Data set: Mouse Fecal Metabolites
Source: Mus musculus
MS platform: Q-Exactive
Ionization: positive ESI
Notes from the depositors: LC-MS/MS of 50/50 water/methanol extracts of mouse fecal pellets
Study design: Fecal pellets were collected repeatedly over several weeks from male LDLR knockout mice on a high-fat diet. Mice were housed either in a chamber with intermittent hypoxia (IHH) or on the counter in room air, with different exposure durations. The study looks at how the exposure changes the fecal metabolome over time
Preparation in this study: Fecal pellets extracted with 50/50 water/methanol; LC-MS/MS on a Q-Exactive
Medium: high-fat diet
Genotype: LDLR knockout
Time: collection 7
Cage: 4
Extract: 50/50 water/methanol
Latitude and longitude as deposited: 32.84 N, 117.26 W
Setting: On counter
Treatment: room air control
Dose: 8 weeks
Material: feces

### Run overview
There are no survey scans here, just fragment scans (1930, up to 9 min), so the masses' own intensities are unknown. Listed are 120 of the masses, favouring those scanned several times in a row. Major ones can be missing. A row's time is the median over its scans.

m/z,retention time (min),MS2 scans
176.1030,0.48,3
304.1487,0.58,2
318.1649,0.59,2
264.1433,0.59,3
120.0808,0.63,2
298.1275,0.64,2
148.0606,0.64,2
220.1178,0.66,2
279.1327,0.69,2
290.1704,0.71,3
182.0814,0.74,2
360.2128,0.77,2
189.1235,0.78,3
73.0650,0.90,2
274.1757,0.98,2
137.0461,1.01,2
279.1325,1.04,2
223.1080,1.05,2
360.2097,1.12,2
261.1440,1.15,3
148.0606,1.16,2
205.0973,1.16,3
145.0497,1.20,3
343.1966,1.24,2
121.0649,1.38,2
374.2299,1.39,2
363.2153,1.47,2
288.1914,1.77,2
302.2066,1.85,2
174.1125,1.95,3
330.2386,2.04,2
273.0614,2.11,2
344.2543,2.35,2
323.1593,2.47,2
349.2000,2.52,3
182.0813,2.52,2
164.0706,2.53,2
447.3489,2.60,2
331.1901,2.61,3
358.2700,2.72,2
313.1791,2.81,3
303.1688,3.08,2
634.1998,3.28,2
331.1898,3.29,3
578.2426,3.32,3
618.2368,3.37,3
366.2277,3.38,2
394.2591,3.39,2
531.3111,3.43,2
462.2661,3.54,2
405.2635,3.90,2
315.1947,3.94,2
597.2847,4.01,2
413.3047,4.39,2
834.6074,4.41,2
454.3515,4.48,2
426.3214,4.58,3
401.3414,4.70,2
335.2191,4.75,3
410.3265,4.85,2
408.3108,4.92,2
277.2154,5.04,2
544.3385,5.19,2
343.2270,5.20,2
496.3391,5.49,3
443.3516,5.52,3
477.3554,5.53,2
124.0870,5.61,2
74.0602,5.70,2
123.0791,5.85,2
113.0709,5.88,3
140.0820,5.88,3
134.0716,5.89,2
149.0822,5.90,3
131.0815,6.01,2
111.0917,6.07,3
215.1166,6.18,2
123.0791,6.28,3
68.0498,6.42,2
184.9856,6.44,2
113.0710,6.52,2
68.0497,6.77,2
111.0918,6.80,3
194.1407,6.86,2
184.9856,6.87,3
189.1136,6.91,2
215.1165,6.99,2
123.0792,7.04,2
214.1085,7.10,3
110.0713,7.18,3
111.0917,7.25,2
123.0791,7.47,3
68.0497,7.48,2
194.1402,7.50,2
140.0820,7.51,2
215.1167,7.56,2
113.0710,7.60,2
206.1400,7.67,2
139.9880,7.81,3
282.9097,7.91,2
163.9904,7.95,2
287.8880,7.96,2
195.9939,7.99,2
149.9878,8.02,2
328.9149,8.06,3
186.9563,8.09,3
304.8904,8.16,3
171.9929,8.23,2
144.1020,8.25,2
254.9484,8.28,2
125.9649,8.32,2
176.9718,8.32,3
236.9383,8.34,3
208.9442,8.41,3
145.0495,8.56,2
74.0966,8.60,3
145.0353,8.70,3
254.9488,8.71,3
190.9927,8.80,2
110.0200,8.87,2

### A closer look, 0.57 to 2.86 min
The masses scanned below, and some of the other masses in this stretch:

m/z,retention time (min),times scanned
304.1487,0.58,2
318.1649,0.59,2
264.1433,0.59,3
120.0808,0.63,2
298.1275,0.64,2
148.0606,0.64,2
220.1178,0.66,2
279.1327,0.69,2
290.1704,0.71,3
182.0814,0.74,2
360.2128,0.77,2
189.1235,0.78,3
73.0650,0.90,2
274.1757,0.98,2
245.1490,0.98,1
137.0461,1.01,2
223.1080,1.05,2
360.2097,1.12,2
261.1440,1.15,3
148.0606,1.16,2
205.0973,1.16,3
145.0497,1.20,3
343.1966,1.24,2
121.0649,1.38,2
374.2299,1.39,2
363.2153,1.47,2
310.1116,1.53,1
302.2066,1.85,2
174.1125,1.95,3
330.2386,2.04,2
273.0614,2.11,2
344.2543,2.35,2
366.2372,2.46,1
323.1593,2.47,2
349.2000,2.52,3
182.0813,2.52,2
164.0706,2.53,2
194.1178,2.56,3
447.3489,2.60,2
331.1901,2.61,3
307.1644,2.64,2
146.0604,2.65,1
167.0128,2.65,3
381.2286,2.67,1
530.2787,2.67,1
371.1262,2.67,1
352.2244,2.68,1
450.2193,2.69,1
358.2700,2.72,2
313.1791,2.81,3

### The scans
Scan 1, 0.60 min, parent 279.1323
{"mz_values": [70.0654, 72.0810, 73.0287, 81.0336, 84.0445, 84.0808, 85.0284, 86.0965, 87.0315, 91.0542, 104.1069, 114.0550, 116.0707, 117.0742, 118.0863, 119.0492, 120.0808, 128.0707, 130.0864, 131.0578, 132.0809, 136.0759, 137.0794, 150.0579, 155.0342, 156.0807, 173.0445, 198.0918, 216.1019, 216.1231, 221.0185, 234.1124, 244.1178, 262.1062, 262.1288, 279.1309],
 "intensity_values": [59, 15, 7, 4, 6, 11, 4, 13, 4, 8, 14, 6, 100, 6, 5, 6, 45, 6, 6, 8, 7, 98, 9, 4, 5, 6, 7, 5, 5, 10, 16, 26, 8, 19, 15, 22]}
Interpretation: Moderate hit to tyrosyl-proline, NC(Cc1ccc(O)cc1)C(=O)N1CCCC1C(=O)O; C14H18N2O4 as [M+H]+. The formula is firmer than the structure.
Peak assignments:
  m/z 70.0654 C4H8N+
  m/z 72.0810 C4H10N+
  m/z 84.0808 C5H10N+ loss of C9H9NO4
  m/z 85.0284 C4H5O2+ loss of C10H14N2O2
  m/z 86.0965 C5H12N+ loss of C9H7NO4
  m/z 91.0542 C7H7+ loss of C7H12N2O4
  m/z 114.0550 C5H8NO2+ loss of C9H11NO2
  m/z 116.0707 C5H10NO2+ loss of C9H9NO2
  m/z 119.0492 C8H7O+ loss of C6H12N2O3
  m/z 120.0808 C8H10N+ loss of C6H9NO4
  m/z 132.0809 C9H10N+ loss of C5H9NO4
  m/z 136.0759 C8H10NO+ loss of C6H9NO3
  m/z 156.0807 C11H10N+ loss of C3H9NO4
  m/z 198.0918 C13H12NO+
  m/z 216.1019 C13H14NO2+ loss of CH5NO2
  m/z 234.1124 C13H16NO3+ loss of CH3NO
  m/z 262.1062 C14H16NO4+ loss of NH3
  m/z 279.1309 precursor

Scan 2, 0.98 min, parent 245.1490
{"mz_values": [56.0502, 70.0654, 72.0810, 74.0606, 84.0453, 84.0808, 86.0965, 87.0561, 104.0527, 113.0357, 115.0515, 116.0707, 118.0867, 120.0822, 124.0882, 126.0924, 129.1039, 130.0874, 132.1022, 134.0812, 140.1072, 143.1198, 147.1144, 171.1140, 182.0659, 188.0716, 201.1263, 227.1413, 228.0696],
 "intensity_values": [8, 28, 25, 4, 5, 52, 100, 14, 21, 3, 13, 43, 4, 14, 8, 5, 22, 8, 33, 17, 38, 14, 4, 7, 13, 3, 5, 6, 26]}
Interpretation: C11H21N2O4+; most likely C11H20N2O4 as [M+H]+. No structure assigned.
Peak assignments:
  m/z 56.0502 C3H6N+ loss of C8H15NO4
  m/z 70.0654 C4H8N+ loss of C7H13NO4
  m/z 72.0810 C4H10N+ loss of C7H11NO4
  m/z 74.0606 C3H8NO+ loss of C8H13NO3
  m/z 84.0453 C4H6NO+ loss of C7H15NO3
  m/z 84.0808 C5H10N+ loss of C6H11NO4
  m/z 86.0965 C5H12N+ loss of C6H9NO4
  m/z 87.0561 C3H7N2O+ loss of C8H14O3
  m/z 116.0707 C5H10NO2+ loss of C6H11NO2
  m/z 126.0924 C7H12NO+ loss of C4H9NO3
  m/z 130.0874 C6H12NO2+ loss of C5H9NO2
  m/z 132.1022 C6H14NO2+ loss of C5H7NO2
  m/z 134.0812 C5H12NO3+ loss of C6H9NO
  m/z 140.1072 C8H14NO+ loss of C3H7NO3
  m/z 171.1140 C8H15N2O2+ loss of C3H6O2

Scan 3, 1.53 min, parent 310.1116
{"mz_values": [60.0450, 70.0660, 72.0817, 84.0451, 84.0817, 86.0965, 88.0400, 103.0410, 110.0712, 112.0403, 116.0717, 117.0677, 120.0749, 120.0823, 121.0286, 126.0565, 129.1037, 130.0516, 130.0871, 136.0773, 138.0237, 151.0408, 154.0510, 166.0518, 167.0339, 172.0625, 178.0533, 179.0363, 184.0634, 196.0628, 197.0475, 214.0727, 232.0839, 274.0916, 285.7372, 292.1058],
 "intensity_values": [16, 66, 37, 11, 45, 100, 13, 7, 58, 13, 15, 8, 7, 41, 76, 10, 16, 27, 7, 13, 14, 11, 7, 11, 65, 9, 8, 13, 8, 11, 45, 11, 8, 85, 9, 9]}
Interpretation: C11H20NO9+; most likely C11H19NO9 as [M+H]+. No structure assigned.
Chance of each structure for C11H19NO9 [M+H]+:
  0.28 N-acetylneuraminate, CC(=O)NC1C(O)CC(O)(C(=O)O)OC1C(O)C(O)CO
  0.11 Aceneuramic acid, CC(=O)NC(C(O)CC(=O)C(=O)O)C(O)C(O)C(O)CO
  0.06 CC(=O)NC1C(O)CC2(OC1C(O)C(O)CO)OC2(O)O
  0.05 CC(=O)NC(C(O)C(O)CO)C1OC(O)(C(=O)O)CC1O
  0.04 CC(=O)NC1C(C(=O)O)OC(C(O)C(O)CO)C(O)C1O
  0.46 none of these
Peak assignments:
  m/z 60.0450 C2H6NO+
  m/z 70.0660 C4H8N+
  m/z 72.0817 C4H10N+
  m/z 84.0451 C4H6NO+
  m/z 84.0817 C5H10N+
  m/z 86.0965 C5H12N+
  m/z 88.0400 C3H6NO2+
  m/z 112.0403 C5H6NO2+ loss of C6H14O7
  m/z 116.0717 C5H10NO2+ loss of C6H10O7
  m/z 121.0286 C7H5O2+
  m/z 130.0871 C6H12NO2+ loss of C5H8O7
  m/z 154.0510 C7H8NO3+
  m/z 167.0339 C8H7O4+
  m/z 274.0916 C11H16NO7+ loss of 2 H2O

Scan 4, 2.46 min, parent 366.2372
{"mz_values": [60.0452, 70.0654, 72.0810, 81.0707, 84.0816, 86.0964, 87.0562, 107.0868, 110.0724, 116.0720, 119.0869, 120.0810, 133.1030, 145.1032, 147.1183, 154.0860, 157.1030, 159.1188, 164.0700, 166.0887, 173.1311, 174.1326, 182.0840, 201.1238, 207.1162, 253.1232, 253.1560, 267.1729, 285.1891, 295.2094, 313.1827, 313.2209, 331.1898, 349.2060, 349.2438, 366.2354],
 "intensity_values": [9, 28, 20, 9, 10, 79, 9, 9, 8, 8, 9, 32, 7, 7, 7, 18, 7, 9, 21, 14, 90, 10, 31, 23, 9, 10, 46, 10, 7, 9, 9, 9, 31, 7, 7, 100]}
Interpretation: C17H33N3NaO4+; most likely C17H33N3O4 as [M+Na]+. No structure assigned.
Peak assignments:
  m/z 60.0452 C2H6NO+
  m/z 70.0654 C4H8N+
  m/z 72.0810 C4H10N+
  m/z 81.0707 C6H9+
  m/z 84.0816 C5H10N+
  m/z 86.0964 C5H12N+
  m/z 87.0562 C3H7N2O+
  m/z 120.0810 C8H10N+
  m/z 154.0860 C8H12NO2+
  m/z 164.0700 C9H10NO2+
  m/z 366.2354 precursor

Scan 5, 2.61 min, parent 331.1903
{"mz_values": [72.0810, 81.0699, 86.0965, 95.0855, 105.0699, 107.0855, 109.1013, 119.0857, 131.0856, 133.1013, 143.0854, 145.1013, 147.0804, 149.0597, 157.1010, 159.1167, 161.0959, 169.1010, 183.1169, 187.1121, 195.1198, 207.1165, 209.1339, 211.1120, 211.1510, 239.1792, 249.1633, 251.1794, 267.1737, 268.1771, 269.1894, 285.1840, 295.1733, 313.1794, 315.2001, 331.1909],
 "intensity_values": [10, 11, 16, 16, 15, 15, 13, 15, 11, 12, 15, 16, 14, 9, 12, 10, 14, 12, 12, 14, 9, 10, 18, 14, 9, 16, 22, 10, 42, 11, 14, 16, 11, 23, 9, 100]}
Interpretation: Neutral losses: H2O to 313.1794, CH2O2 to 285.1840, CH2O2 + H2O to 267.1737. Fragments with one fitting formula: 169.1010 C13H13+, 159.1167 C12H15+, 157.1010 C12H13+, 145.1013 C11H13+, 143.0854 C11H11+, 133.1013 C10H13+, 131.0856 C10H11+, 119.0857 C9H11+, 109.1013 C8H13+, 107.0855 C8H11+, 105.0699 C8H9+, 95.0855 C7H11+, 86.0965 C5H12N+, 81.0699 C6H9+, 72.0810 C4H10N+. Possible markers: 86.0965 (leucine or isoleucine immonium).

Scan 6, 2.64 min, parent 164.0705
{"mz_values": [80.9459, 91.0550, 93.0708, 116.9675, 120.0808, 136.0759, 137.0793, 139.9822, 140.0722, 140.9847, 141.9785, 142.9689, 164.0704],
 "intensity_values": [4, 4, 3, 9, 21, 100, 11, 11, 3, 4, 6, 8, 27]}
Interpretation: [M+H-H2O]+ of C9H11NO3; a weak lead is Tyrosine, NC(Cc1ccc(O)cc1)C(=O)O or something close to it.
Chance of each structure for C9H11NO3 [M+H-H2O]+:
  0.07 Tyrosine, NC(Cc1ccc(O)cc1)C(=O)O
  0.03 3-Hydroxyphenylalanine, NC(Cc1cccc(O)c1)C(=O)O
  0.90 none of these
Peak assignments:
  m/z 91.0550 C7H7+ loss of C2H3NO2
  m/z 120.0808 C8H10N+ loss of CO2
  m/z 136.0759 C8H10NO+ loss of CO
  m/z 164.0704 precursor

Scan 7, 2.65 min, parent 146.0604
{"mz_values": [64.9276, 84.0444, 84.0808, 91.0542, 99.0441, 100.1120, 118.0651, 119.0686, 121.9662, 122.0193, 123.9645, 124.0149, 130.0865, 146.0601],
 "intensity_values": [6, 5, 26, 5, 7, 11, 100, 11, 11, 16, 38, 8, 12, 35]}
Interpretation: The ion is C9H8NO+.

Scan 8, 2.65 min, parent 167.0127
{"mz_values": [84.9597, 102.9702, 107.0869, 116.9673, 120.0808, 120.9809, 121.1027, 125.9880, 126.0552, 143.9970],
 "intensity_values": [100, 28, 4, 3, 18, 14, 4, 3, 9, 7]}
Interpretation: Reads as calcium adduct ion (CaC5H7N2O2+). A better scan would help confirm this.

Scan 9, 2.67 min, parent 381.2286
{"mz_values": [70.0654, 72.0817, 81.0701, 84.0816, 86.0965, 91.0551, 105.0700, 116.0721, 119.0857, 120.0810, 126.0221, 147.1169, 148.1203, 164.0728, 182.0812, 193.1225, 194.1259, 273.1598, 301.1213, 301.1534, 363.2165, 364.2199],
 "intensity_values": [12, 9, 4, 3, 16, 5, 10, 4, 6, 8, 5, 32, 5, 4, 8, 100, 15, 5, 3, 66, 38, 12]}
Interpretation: Neutral losses: H2O to 363.2165. Fragments with one fitting formula: 147.1169 C11H15+, 120.0810 C8H10N+, 119.0857 C9H11+, 105.0700 C8H9+, 91.0551 C7H7+, 86.0965 C5H12N+, 72.0817 C4H10N+, 70.0654 C4H8N+. Possible markers: 86.0965 (leucine or isoleucine immonium).

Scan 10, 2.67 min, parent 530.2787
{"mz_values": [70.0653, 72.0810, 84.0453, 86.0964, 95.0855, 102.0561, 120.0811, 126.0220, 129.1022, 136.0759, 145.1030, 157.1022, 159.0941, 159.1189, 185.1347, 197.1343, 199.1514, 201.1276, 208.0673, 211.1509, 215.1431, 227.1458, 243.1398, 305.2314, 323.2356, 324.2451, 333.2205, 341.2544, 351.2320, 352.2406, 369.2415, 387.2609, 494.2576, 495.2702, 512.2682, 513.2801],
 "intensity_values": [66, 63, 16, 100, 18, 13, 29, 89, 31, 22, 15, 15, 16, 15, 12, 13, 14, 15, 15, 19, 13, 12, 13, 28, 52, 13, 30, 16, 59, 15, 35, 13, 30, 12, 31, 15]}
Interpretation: C26H44NO8S+; most likely C26H43NO8S as [M+H]+. No structure assigned. Likely class: Steroids and steroid derivatives. A better scan would help confirm this.
Chance of each structure for C26H43NO8S [M+H]+:
  0.13 CC(C=CC(=O)NCCS(=O)(=O)O)C1CCC2C3C(O)C(O)C4CC(O)CCC4(C)C3CC(O)C12C
  0.04 CC(CCC(=O)NCCS(=O)(=O)O)C1CCC2C3C(O)CC4CC(O)CCC4(C)C3C(O)C(=O)C12C (in silico)
  0.83 none of these
Peak assignments:
  m/z 70.0653 C4H8N+
  m/z 72.0810 C4H10N+
  m/z 84.0453 C4H6NO+
  m/z 86.0964 C5H12N+
  m/z 95.0855 C7H11+
  m/z 120.0811 C8H10N+
  m/z 126.0220 C2H8NO3S+
  m/z 136.0759 C8H10NO+
  m/z 157.1022 C12H13+
  m/z 185.1347 C11H21S+
  m/z 199.1514 C12H23S+
  m/z 201.1276 C14H17O+
  m/z 211.1509 C13H23S+
  m/z 215.1431 C15H19O+
  m/z 227.1458 C13H23OS+
  m/z 243.1398 C13H23O2S+
  m/z 323.2356 C23H31O+
  m/z 324.2451 C23H32O+•
  m/z 333.2205 C24H29O+
  m/z 351.2320 C24H31O2+
  m/z 352.2406 C24H32O2+•
  m/z 369.2415 C24H33O3+
  m/z 494.2576 C26H40NO6S+ loss of 2 H2O
  m/z 512.2682 C26H42NO7S+ loss of H2O

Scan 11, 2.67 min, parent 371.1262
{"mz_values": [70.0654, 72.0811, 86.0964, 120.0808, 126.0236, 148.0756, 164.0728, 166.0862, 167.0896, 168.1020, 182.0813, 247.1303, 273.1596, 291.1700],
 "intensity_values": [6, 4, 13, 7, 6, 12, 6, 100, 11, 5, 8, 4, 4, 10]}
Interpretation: Ranked ion formulas (unconfirmed): C16H23N2O6S+, score 0.17. Neutral losses: SO3 to 291.1700. Fragments with one fitting formula: 120.0808 C8H10N+, 86.0964 C5H12N+, 70.0654 C4H8N+.

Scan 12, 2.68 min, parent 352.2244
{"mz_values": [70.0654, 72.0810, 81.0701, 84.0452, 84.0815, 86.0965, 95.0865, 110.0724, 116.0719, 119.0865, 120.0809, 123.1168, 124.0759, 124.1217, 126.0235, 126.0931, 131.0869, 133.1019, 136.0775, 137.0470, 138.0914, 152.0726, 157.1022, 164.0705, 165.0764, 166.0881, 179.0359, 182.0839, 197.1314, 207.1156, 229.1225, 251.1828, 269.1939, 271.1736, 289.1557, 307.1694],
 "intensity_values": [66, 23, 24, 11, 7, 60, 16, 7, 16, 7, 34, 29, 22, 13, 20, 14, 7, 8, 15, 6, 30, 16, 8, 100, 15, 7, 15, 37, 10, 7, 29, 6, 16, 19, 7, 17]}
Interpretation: Fragments with one fitting formula: 157.1022 C12H13+, 133.1019 C10H13+, 123.1168 C9H15+, 120.0809 C8H10N+, 119.0865 C9H11+, 95.0865 C7H11+, 86.0965 C5H12N+, 84.0815 C5H10N+, 84.0452 C4H6NO+, 81.0701 C6H9+, 72.0810 C4H10N+, 70.0654 C4H8N+. Possible markers: 120.0809 (phenylalanine immonium), 86.0965 (leucine or isoleucine immonium), 70.0654 (proline immonium).

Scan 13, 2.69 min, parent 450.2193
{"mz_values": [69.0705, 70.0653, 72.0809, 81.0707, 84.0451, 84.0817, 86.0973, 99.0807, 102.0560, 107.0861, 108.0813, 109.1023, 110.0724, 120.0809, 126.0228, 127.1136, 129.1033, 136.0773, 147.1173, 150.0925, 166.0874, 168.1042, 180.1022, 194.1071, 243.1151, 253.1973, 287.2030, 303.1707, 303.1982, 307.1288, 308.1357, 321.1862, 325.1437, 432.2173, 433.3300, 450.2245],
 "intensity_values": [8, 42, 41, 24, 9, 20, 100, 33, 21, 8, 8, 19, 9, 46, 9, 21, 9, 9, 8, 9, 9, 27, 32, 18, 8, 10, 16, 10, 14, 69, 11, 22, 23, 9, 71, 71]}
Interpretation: Fragments with one fitting formula: 166.0874 C9H12NO2+, 150.0925 C9H12NO+, 147.1173 C11H15+, 129.1033 C6H13N2O+, 120.0809 C8H10N+, 109.1023 C8H13+, 108.0813 C7H10N+, 107.0861 C8H11+, 102.0560 C4H8NO2+, 86.0973 C5H12N+, 84.0817 C5H10N+, 84.0451 C4H6NO+, 81.0707 C6H9+, 72.0809 C4H10N+, 70.0653 C4H8N+, 69.0705 C5H9+. Possible markers: 120.0809 (phenylalanine immonium), 86.0973 (leucine or isoleucine immonium), 84.0817 (lysine or pipecolate immonium).

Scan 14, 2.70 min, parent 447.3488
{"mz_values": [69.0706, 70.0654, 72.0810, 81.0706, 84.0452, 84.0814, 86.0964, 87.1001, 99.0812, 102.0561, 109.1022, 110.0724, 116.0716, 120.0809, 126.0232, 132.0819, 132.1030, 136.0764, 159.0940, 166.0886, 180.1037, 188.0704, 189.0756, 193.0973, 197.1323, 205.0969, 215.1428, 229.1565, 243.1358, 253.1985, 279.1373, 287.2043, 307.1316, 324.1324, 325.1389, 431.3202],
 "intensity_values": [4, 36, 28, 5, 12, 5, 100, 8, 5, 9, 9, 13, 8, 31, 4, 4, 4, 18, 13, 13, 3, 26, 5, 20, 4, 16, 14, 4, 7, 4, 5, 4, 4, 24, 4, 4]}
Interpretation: Fragments with one fitting formula: 136.0764 C8H10NO+, 120.0809 C8H10N+, 116.0716 C5H10NO2+, 109.1022 C8H13+, 102.0561 C4H8NO2+, 86.0964 C5H12N+, 84.0814 C5H10N+, 84.0452 C4H6NO+, 72.0810 C4H10N+, 70.0654 C4H8N+. Possible markers: 136.0764 (tyrosine immonium), 120.0809 (phenylalanine immonium), 86.0964 (leucine or isoleucine immonium).

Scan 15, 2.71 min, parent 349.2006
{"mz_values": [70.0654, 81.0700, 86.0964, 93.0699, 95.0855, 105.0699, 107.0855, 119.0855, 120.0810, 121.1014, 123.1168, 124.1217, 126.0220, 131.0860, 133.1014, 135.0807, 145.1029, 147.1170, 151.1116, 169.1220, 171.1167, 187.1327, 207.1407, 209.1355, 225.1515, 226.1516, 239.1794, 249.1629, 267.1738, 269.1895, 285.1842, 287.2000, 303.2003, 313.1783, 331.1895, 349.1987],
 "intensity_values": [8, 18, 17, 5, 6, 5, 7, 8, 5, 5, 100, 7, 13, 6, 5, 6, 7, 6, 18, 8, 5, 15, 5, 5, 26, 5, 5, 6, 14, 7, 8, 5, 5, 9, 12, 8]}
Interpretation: Neutral losses: H2O to 331.1895. Fragments with one fitting formula: 147.1170 C11H15+, 133.1014 C10H13+, 131.0860 C10H11+, 123.1168 C9H15+, 121.1014 C9H13+, 120.0810 C8H10N+, 119.0855 C9H11+, 107.0855 C8H11+, 95.0855 C7H11+, 93.0699 C7H9+, 86.0964 C5H12N+, 81.0700 C6H9+, 70.0654 C4H8N+. Possible markers: 86.0964 (leucine or isoleucine immonium).

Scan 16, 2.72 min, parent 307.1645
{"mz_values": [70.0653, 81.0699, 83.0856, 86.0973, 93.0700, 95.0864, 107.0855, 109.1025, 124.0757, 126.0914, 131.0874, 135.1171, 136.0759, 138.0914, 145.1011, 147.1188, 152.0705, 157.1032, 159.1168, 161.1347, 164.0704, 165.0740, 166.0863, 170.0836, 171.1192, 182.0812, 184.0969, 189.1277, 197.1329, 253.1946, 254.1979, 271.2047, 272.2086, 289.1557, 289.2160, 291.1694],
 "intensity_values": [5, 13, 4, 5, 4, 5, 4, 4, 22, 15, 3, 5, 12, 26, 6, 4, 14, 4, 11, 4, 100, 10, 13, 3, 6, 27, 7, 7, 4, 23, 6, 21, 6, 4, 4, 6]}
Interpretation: Best ion formula, uncertain: C16H23N2O4+.
Peak assignments:
  m/z 70.0653 C4H8N+
  m/z 81.0699 C6H9+
  m/z 83.0856 C6H11+
  m/z 86.0973 C5H12N+
  m/z 95.0864 C7H11+
  m/z 107.0855 C8H11+
  m/z 124.0757 C7H10NO+ loss of C9H13NO3
  m/z 126.0914 C7H12NO+ loss of C9H11NO3
  m/z 135.1171 C10H15+ loss of C6H8N2O4
  m/z 136.0759 C8H10NO+ loss of C8H13NO3
  m/z 138.0914 C8H12NO+ loss of C8H11NO3
  m/z 145.1011 C11H13+ loss of C5H10N2O4
  m/z 152.0705 C8H10NO2+ loss of C8H13NO2
  m/z 159.1168 C12H15+ loss of C4H8N2O4
  m/z 164.0704 C9H10NO2+ loss of C7H13NO2
  m/z 166.0863 C9H12NO2+ loss of C7H11NO2
  m/z 182.0812 C9H12NO3+ loss of C7H11NO
  m/z 184.0969 C9H14NO3+ loss of C7H9NO
  m/z 189.1277 C13H17O+ loss of C3H6N2O3
  m/z 289.1557 C16H21N2O3+ loss of H2O

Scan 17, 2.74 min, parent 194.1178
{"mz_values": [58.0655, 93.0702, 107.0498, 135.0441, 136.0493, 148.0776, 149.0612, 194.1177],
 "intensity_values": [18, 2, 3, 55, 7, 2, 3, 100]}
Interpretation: [M]+ of C11H16NO2; a weak lead is (4-carboxyphenyl)methyl-trimethylazanium, C[N+](C)(C)Cc1ccc(C(=O)O)cc1 or something close to it.
Chance of each structure for C11H16NO2 [M]+:
  0.49 (4-carboxyphenyl)methyl-trimethylazanium, C[N+](C)(C)Cc1ccc(C(=O)O)cc1
  0.06 (3-carboxyphenyl)methyl-trimethylazanium, C[N+](C)(C)Cc1cccc(C(=O)O)c1
  0.45 none of these
Peak assignments:
  m/z 58.0655 C3H8N+ loss of C8H8O2
  m/z 93.0702 C7H9+ loss of C4H7NO2
  m/z 107.0498 C7H7O+ loss of C4H9NO
  m/z 135.0441 C8H7O2+ loss of C3H9N
  m/z 194.1177 precursor

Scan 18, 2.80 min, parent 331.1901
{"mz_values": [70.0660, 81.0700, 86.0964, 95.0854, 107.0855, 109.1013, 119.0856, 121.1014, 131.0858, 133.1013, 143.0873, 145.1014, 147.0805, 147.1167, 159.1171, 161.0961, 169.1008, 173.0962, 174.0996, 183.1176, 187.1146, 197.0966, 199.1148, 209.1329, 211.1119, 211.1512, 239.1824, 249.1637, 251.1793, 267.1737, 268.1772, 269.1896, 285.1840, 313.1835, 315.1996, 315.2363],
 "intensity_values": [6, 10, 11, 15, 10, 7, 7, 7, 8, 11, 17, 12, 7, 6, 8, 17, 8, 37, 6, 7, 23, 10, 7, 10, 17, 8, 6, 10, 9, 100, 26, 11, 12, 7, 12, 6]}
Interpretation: Neutral losses: CH2O2 to 285.1840, CH2O2 + H2O to 267.1737. Fragments with one fitting formula: 169.1008 C13H13+, 159.1171 C12H15+, 147.1167 C11H15+, 145.1014 C11H13+, 133.1013 C10H13+, 131.0858 C10H11+, 121.1014 C9H13+, 119.0856 C9H11+, 109.1013 C8H13+, 107.0855 C8H11+, 95.0854 C7H11+, 86.0964 C5H12N+, 81.0700 C6H9+, 70.0660 C4H8N+.

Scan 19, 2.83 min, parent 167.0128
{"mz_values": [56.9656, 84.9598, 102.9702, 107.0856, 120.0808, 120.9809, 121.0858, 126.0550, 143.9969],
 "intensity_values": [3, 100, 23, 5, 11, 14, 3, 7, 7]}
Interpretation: Reads as calcium adduct ion (CaC5H7N2O2+). A better scan would help confirm this.

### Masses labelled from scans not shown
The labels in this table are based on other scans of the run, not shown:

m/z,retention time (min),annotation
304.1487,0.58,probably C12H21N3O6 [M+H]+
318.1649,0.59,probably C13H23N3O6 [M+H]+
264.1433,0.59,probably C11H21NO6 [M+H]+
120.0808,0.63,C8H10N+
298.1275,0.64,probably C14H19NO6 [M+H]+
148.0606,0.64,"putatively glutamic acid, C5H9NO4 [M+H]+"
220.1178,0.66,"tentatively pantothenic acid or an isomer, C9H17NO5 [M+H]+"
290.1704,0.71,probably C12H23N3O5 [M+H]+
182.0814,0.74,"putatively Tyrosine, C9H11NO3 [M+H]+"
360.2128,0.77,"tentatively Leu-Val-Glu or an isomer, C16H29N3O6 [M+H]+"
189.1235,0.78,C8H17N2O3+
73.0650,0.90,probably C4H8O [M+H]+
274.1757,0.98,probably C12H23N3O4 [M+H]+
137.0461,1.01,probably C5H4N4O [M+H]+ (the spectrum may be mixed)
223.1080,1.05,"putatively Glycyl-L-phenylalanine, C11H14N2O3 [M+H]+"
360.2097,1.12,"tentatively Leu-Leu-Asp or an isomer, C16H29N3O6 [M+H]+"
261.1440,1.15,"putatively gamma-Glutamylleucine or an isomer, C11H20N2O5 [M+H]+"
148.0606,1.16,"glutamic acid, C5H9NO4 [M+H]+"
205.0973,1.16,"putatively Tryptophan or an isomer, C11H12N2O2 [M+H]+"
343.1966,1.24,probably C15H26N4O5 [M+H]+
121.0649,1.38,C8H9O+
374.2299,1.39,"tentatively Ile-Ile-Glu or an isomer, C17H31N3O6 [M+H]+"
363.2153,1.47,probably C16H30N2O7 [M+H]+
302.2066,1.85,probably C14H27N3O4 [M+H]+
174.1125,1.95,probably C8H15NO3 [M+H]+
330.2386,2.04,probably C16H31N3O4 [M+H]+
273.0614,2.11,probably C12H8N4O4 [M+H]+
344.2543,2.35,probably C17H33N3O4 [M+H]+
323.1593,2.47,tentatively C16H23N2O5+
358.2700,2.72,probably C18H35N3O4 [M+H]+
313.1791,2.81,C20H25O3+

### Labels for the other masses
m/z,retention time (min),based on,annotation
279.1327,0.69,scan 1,"tentatively tyrosyl-proline or an isomer, C14H18N2O4 [M+H]+"
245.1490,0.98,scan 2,probably C11H20N2O4 [M+H]+
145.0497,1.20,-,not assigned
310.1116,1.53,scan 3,probably C11H19NO9 [M+H]+
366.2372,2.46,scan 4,probably C17H33N3O4 [M+Na]+
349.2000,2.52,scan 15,not assigned
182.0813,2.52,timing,probably [M+H]+ of the molecule that gives 164.0706 (tentatively Tyrosine or an isomer)
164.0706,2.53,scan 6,"tentatively Tyrosine or an isomer, C9H11NO3 [M+H-H2O]+"
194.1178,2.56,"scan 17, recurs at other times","tentatively (4-carboxyphenyl)methyl-trimethylazanium or an isomer, C11H16NO2 [M]+, usually a lab contaminant (perhaps background, or a peak's tail)"
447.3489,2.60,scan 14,not assigned
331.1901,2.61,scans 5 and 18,not assigned
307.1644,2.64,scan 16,tentatively C16H23N2O4+
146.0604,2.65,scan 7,probably C9H8NO+
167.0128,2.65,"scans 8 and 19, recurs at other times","probably a calcium adduct ion (perhaps background, or a peak's tail)"
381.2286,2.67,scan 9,not assigned
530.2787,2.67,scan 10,probably C26H43NO8S [M+H]+
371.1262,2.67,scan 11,not assigned
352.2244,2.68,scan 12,not assigned
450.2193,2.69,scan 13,not assigned

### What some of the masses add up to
- At 2.53 min, 2 masses probably come from one molecule, tentatively Tyrosine or an isomer (C9H11NO3): 164.0706 [M+H-H2O]+ and 182.0813 [M+H]+.